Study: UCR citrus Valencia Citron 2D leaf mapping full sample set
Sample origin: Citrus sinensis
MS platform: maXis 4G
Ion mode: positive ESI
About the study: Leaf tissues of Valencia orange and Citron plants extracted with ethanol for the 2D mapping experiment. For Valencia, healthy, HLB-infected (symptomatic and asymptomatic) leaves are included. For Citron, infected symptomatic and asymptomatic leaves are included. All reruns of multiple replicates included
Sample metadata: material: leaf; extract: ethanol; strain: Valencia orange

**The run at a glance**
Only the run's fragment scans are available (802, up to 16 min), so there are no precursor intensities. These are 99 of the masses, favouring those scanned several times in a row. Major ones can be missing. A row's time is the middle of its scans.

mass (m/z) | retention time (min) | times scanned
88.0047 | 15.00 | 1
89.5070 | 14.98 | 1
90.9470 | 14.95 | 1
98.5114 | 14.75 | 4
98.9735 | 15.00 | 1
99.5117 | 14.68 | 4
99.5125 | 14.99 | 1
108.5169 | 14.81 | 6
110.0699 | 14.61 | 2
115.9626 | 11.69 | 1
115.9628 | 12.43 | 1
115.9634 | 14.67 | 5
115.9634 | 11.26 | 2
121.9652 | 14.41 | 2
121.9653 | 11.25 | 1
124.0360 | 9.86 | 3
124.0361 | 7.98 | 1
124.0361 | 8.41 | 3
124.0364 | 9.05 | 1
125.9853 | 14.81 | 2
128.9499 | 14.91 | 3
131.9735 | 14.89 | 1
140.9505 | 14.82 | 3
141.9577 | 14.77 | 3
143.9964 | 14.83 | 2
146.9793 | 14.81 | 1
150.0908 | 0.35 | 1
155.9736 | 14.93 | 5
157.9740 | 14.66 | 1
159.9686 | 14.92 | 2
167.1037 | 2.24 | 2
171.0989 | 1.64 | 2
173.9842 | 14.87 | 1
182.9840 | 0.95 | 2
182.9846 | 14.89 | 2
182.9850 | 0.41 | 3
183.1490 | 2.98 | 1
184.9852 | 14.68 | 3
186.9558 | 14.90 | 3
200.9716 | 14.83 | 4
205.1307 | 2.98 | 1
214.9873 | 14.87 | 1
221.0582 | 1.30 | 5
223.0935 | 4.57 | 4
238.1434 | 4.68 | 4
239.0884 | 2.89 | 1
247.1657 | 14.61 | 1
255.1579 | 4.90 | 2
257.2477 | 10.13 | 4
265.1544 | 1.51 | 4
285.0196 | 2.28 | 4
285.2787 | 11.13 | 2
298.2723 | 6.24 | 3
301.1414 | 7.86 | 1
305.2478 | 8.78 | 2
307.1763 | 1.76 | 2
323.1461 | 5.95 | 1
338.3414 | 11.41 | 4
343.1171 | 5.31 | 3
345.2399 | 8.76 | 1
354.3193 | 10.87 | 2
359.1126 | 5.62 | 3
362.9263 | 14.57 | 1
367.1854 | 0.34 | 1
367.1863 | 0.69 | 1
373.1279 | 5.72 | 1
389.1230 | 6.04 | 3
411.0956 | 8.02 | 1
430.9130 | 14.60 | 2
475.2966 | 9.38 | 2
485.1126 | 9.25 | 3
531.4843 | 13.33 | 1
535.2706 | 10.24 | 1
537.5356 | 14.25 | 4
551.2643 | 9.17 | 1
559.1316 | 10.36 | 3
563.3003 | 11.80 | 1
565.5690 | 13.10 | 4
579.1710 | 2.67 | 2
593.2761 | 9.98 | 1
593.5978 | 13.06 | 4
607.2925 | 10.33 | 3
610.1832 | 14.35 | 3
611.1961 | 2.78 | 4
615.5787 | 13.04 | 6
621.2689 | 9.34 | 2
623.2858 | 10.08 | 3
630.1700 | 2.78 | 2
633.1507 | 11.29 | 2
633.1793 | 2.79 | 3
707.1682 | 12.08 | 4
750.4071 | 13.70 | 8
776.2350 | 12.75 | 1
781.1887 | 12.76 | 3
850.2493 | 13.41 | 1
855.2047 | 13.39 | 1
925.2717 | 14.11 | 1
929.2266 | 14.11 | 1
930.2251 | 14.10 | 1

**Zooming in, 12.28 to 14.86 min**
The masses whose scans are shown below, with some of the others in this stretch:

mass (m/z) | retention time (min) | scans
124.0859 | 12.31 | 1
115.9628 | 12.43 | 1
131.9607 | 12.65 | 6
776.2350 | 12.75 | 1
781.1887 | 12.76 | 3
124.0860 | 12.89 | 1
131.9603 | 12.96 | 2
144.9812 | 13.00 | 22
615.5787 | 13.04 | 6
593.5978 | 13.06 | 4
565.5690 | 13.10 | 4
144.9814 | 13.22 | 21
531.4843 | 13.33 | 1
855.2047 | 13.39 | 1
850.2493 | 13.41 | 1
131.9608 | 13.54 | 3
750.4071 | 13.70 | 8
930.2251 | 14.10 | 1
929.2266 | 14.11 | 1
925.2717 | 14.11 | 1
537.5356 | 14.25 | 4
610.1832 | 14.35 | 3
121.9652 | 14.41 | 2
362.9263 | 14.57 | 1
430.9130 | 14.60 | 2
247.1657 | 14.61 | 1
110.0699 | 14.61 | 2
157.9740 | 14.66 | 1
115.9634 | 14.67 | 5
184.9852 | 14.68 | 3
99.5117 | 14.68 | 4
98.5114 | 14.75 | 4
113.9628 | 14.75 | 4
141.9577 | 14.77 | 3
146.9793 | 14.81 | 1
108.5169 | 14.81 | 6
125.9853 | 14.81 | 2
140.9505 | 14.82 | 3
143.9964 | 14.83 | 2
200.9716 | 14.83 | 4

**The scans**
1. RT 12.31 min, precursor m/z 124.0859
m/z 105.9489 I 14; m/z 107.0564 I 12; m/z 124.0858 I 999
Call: The ion is C6H10N3+. A better scan would help confirm this.

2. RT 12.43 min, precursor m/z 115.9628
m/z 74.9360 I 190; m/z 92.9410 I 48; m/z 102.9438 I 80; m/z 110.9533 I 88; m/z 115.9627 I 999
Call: Reads as inorganic or metal-containing ion. A better scan would help confirm this. Confidence 0.68.

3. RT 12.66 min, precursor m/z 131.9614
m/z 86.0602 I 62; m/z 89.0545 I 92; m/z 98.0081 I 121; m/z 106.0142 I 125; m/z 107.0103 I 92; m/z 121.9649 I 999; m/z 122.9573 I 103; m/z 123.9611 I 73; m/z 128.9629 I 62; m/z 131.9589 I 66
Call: Reads as inorganic or metal-containing ion. A better scan would help confirm this. Confidence 0.68.

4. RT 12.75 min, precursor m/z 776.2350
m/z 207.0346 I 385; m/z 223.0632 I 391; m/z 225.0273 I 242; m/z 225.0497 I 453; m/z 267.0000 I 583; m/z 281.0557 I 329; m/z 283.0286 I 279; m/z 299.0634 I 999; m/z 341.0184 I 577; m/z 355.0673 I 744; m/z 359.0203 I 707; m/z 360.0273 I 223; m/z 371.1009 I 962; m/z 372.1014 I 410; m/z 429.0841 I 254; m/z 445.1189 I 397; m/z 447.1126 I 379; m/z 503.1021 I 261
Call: Reads as siloxane background ion. A better scan would help confirm this. Confidence 0.93.

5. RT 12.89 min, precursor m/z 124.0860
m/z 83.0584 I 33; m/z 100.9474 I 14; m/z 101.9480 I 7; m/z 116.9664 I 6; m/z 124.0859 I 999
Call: The ion is C6H10N3+. A better scan would help confirm this.

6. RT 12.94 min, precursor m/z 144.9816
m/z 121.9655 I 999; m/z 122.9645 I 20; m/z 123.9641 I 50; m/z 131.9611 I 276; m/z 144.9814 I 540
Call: Reads as inorganic or metal-containing ion. Confidence 0.80.

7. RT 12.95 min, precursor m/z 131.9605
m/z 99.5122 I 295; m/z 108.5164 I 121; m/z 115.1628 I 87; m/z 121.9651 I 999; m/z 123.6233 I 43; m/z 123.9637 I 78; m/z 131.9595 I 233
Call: Reads as inorganic or metal-containing ion. A better scan would help confirm this. Confidence 0.70.

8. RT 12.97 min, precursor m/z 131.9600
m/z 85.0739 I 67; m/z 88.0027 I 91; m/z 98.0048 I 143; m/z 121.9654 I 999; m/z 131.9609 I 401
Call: Reads as inorganic or metal-containing ion. A better scan would help confirm this. Confidence 0.73.

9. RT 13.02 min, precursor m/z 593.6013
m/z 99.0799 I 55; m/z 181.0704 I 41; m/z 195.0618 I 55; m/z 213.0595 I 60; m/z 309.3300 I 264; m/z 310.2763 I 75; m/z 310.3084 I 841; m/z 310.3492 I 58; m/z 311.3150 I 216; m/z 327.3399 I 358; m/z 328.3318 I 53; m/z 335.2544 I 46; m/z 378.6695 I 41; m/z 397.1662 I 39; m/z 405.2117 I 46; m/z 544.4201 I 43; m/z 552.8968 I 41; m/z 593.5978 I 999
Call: Ion C38H77N2O2+, likely [M+H]+ of C38H76N2O2; structure open. A better scan would help confirm this. Confidence 0.75.
Chance of each structure for C38H76N2O2 [M+H]+:
CCCCCCCCCCCCCCCCCC(=O)NCCNC(=O)CCCCCCCCCCCCCCCCC 40%
CC(C)CCCCCCCCCCCCCCC(=O)NCCNC(=O)CCCCCCCCCCCCCCC(C)C 5%
none of these 55%
Peak formulas, by exact mass:
99.0799 C6H11O+
310.3084 C20H40NO+
593.5978 C38H77N2O2+ (precursor)

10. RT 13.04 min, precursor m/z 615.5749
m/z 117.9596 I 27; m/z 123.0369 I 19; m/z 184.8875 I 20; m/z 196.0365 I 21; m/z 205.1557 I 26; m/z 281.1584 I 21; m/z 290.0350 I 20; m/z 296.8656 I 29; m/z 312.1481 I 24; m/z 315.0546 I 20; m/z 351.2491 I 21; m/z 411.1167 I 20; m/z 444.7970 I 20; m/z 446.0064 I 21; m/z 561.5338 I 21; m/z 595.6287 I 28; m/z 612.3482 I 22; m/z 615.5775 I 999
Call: Comes out with scan 9, and the two masses fit one molecule, C38H76N2O2, as [M+H]+ there and [M+Na]+ here. The ion is then C38H76N2NaO2+.

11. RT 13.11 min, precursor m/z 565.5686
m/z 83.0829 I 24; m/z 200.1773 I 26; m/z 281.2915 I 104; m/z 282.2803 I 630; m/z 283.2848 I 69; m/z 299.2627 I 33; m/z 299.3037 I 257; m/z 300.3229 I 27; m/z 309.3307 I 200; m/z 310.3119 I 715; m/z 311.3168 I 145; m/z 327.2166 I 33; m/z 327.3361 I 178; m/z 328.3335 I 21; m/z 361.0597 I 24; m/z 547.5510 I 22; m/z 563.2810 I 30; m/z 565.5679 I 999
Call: [M+H]+ of C36H72N2O2; probably N-[2-(hexadecanoylamino)ethyl]octadecanamide, CCCCCCCCCCCCCCCCCC(=O)NCCNC(=O)CCCCCCCCCCCCCCC or a near isomer. Confidence 0.72.
Peak formulas, by exact mass:
282.2803 C18H36NO+
299.3037 C18H39N2O+
310.3119 C20H40NO+
327.3361 C20H43N2O+
565.5679 C36H73N2O2+ (precursor)

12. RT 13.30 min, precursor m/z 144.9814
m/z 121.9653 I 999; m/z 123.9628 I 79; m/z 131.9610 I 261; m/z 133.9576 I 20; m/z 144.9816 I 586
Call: Reads as inorganic or metal-containing ion. Confidence 0.80.

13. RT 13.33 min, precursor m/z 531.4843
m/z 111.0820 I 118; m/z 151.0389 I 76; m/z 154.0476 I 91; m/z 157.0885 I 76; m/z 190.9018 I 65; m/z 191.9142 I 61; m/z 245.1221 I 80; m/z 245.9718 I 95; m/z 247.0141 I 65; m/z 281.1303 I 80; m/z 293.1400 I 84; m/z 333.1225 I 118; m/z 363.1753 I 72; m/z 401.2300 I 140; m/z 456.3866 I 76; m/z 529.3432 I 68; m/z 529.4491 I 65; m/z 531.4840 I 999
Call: The ion is C32H64N2NaO2+. This ion alone may not settle the call.

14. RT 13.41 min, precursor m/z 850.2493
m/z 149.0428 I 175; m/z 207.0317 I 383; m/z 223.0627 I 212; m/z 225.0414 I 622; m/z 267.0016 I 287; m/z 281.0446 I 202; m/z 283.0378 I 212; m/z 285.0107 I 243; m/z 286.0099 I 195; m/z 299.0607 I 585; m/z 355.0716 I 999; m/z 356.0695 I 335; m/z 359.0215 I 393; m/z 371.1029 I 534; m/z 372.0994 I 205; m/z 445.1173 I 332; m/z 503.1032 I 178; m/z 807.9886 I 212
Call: Reads as siloxane background ion. A better scan would help confirm this. Confidence 0.93.

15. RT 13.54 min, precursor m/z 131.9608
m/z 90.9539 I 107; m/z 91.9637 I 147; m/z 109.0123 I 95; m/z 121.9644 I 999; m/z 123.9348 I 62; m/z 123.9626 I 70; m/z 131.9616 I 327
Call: Reads as inorganic or metal-containing ion. A better scan would help confirm this. Confidence 0.59.

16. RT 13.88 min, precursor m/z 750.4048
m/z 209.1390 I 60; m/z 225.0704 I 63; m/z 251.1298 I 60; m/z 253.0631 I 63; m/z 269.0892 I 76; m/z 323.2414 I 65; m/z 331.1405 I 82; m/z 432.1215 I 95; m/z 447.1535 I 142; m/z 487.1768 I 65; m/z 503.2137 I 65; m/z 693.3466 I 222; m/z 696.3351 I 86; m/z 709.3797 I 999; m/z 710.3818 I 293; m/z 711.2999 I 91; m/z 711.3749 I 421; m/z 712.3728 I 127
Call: Formula candidates: C39H60NO13+ 0.10. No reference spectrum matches.

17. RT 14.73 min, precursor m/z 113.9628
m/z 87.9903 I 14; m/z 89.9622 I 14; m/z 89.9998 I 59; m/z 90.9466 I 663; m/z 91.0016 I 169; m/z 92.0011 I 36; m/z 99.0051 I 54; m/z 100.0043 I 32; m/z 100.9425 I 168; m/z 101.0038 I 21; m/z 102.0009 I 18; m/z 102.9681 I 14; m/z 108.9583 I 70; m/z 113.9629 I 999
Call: Reads as inorganic or metal-containing ion. Confidence 0.80.

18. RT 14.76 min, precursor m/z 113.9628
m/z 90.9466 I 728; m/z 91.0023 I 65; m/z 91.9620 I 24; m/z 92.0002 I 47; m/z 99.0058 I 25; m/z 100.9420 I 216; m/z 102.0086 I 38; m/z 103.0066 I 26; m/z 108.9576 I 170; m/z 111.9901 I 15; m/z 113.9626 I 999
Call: Reads as inorganic or metal-containing ion. Confidence 0.80.

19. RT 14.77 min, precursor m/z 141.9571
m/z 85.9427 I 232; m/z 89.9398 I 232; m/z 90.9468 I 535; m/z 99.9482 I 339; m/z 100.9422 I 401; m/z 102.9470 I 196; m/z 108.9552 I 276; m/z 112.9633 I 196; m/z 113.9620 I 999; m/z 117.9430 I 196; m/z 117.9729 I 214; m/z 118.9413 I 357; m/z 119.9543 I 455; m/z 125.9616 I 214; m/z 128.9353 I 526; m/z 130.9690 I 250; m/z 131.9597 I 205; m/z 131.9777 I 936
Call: Reads as inorganic or metal-containing ion. A better scan would help confirm this. Confidence 0.78.

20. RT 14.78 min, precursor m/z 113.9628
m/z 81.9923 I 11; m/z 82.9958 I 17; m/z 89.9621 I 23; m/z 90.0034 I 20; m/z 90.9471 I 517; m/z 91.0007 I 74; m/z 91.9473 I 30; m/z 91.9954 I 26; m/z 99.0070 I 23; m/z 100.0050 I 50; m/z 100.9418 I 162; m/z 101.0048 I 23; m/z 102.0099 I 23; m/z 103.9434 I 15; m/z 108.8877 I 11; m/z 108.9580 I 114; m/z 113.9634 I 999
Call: Reads as inorganic or metal-containing ion. Confidence 0.80.

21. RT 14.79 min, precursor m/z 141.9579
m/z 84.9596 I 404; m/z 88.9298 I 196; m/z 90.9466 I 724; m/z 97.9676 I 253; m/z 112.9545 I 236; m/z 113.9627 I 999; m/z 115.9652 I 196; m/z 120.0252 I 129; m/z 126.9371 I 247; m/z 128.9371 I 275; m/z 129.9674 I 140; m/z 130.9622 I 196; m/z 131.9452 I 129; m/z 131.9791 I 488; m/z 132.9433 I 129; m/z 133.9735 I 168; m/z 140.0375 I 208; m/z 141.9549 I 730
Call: Reads as inorganic or metal-containing ion. A better scan would help confirm this. Confidence 0.78.

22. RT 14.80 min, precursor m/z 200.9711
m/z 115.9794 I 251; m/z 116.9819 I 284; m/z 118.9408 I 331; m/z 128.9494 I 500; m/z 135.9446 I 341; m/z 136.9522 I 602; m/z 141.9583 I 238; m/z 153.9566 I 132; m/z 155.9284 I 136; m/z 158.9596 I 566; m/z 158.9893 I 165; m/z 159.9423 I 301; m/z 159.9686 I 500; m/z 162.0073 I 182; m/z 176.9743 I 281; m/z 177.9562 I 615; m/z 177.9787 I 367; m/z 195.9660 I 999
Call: Best ion formula, uncertain: C9H3ClNaO2+. A better scan would help confirm this. Much of the strong signal is not assigned to this ion.

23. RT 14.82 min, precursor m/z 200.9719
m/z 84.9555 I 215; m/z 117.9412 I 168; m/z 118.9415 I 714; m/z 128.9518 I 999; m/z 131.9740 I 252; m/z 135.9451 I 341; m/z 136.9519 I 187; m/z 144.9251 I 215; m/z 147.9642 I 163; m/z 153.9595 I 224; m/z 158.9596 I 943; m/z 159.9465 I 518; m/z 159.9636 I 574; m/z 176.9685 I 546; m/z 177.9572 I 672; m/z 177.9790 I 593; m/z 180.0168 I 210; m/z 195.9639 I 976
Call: Reads as inorganic or metal-containing ion. Confidence 0.80.

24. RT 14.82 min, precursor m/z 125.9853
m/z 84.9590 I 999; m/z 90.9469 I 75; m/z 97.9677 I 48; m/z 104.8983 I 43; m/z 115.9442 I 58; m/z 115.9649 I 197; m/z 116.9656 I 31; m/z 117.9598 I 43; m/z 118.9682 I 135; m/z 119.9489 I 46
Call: Reads as inorganic or metal-containing ion. Confidence 0.80.

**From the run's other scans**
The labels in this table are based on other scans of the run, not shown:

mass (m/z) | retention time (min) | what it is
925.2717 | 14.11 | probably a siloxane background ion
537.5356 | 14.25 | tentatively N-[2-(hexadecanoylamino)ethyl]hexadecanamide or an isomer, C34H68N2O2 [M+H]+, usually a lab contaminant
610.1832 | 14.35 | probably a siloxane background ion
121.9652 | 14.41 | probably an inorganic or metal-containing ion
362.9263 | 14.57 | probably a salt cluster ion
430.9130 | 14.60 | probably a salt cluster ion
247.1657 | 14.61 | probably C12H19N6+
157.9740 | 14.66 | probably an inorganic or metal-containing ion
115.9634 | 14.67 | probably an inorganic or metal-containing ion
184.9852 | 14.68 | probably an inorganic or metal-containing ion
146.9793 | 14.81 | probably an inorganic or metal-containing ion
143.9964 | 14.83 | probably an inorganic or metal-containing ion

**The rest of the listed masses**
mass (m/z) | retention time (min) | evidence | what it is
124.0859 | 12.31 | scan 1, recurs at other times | probably C6H10N3+ (perhaps background, or a peak's tail)
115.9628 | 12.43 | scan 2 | probably an inorganic or metal-containing ion
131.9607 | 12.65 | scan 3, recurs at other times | probably an inorganic or metal-containing ion (perhaps background, or a peak's tail)
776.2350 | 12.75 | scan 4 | probably a siloxane background ion
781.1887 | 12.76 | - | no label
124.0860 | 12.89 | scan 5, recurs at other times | probably C6H10N3+ (perhaps background, or a peak's tail)
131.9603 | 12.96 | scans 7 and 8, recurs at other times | probably an inorganic or metal-containing ion (perhaps background, or a peak's tail)
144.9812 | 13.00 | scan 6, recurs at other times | probably an inorganic or metal-containing ion (perhaps background, or a peak's tail)
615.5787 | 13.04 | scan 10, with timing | probably [M+Na]+ of the molecule that gives 593.5978 (C38H76N2O2)
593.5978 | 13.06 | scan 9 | probably C38H76N2O2 [M+H]+
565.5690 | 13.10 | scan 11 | likely N-[2-(hexadecanoylamino)ethyl]octadecanamide or an isomer, C36H72N2O2 [M+H]+, usually a lab contaminant
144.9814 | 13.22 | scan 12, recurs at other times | probably an inorganic or metal-containing ion (perhaps background, or a peak's tail)
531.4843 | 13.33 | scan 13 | probably C32H64N2NaO2+
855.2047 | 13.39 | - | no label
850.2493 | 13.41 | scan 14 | probably a siloxane background ion
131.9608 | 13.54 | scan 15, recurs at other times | probably an inorganic or metal-containing ion (perhaps background, or a peak's tail)
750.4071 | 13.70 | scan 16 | no label
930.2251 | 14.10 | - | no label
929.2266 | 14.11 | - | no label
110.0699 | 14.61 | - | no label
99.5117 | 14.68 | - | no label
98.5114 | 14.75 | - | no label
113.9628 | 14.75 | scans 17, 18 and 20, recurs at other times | probably an inorganic or metal-containing ion (perhaps background, or a peak's tail)
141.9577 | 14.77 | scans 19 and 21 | probably an inorganic or metal-containing ion
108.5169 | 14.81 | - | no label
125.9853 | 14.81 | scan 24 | probably an inorganic or metal-containing ion
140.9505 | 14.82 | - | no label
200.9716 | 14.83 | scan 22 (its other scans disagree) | tentatively C9H3ClNaO2+ (the spectrum may be mixed)

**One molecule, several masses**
- At 13.06 min, 2 masses probably come from one molecule, C38H76N2O2: 593.5978 [M+H]+ and 615.5787 [M+Na]+.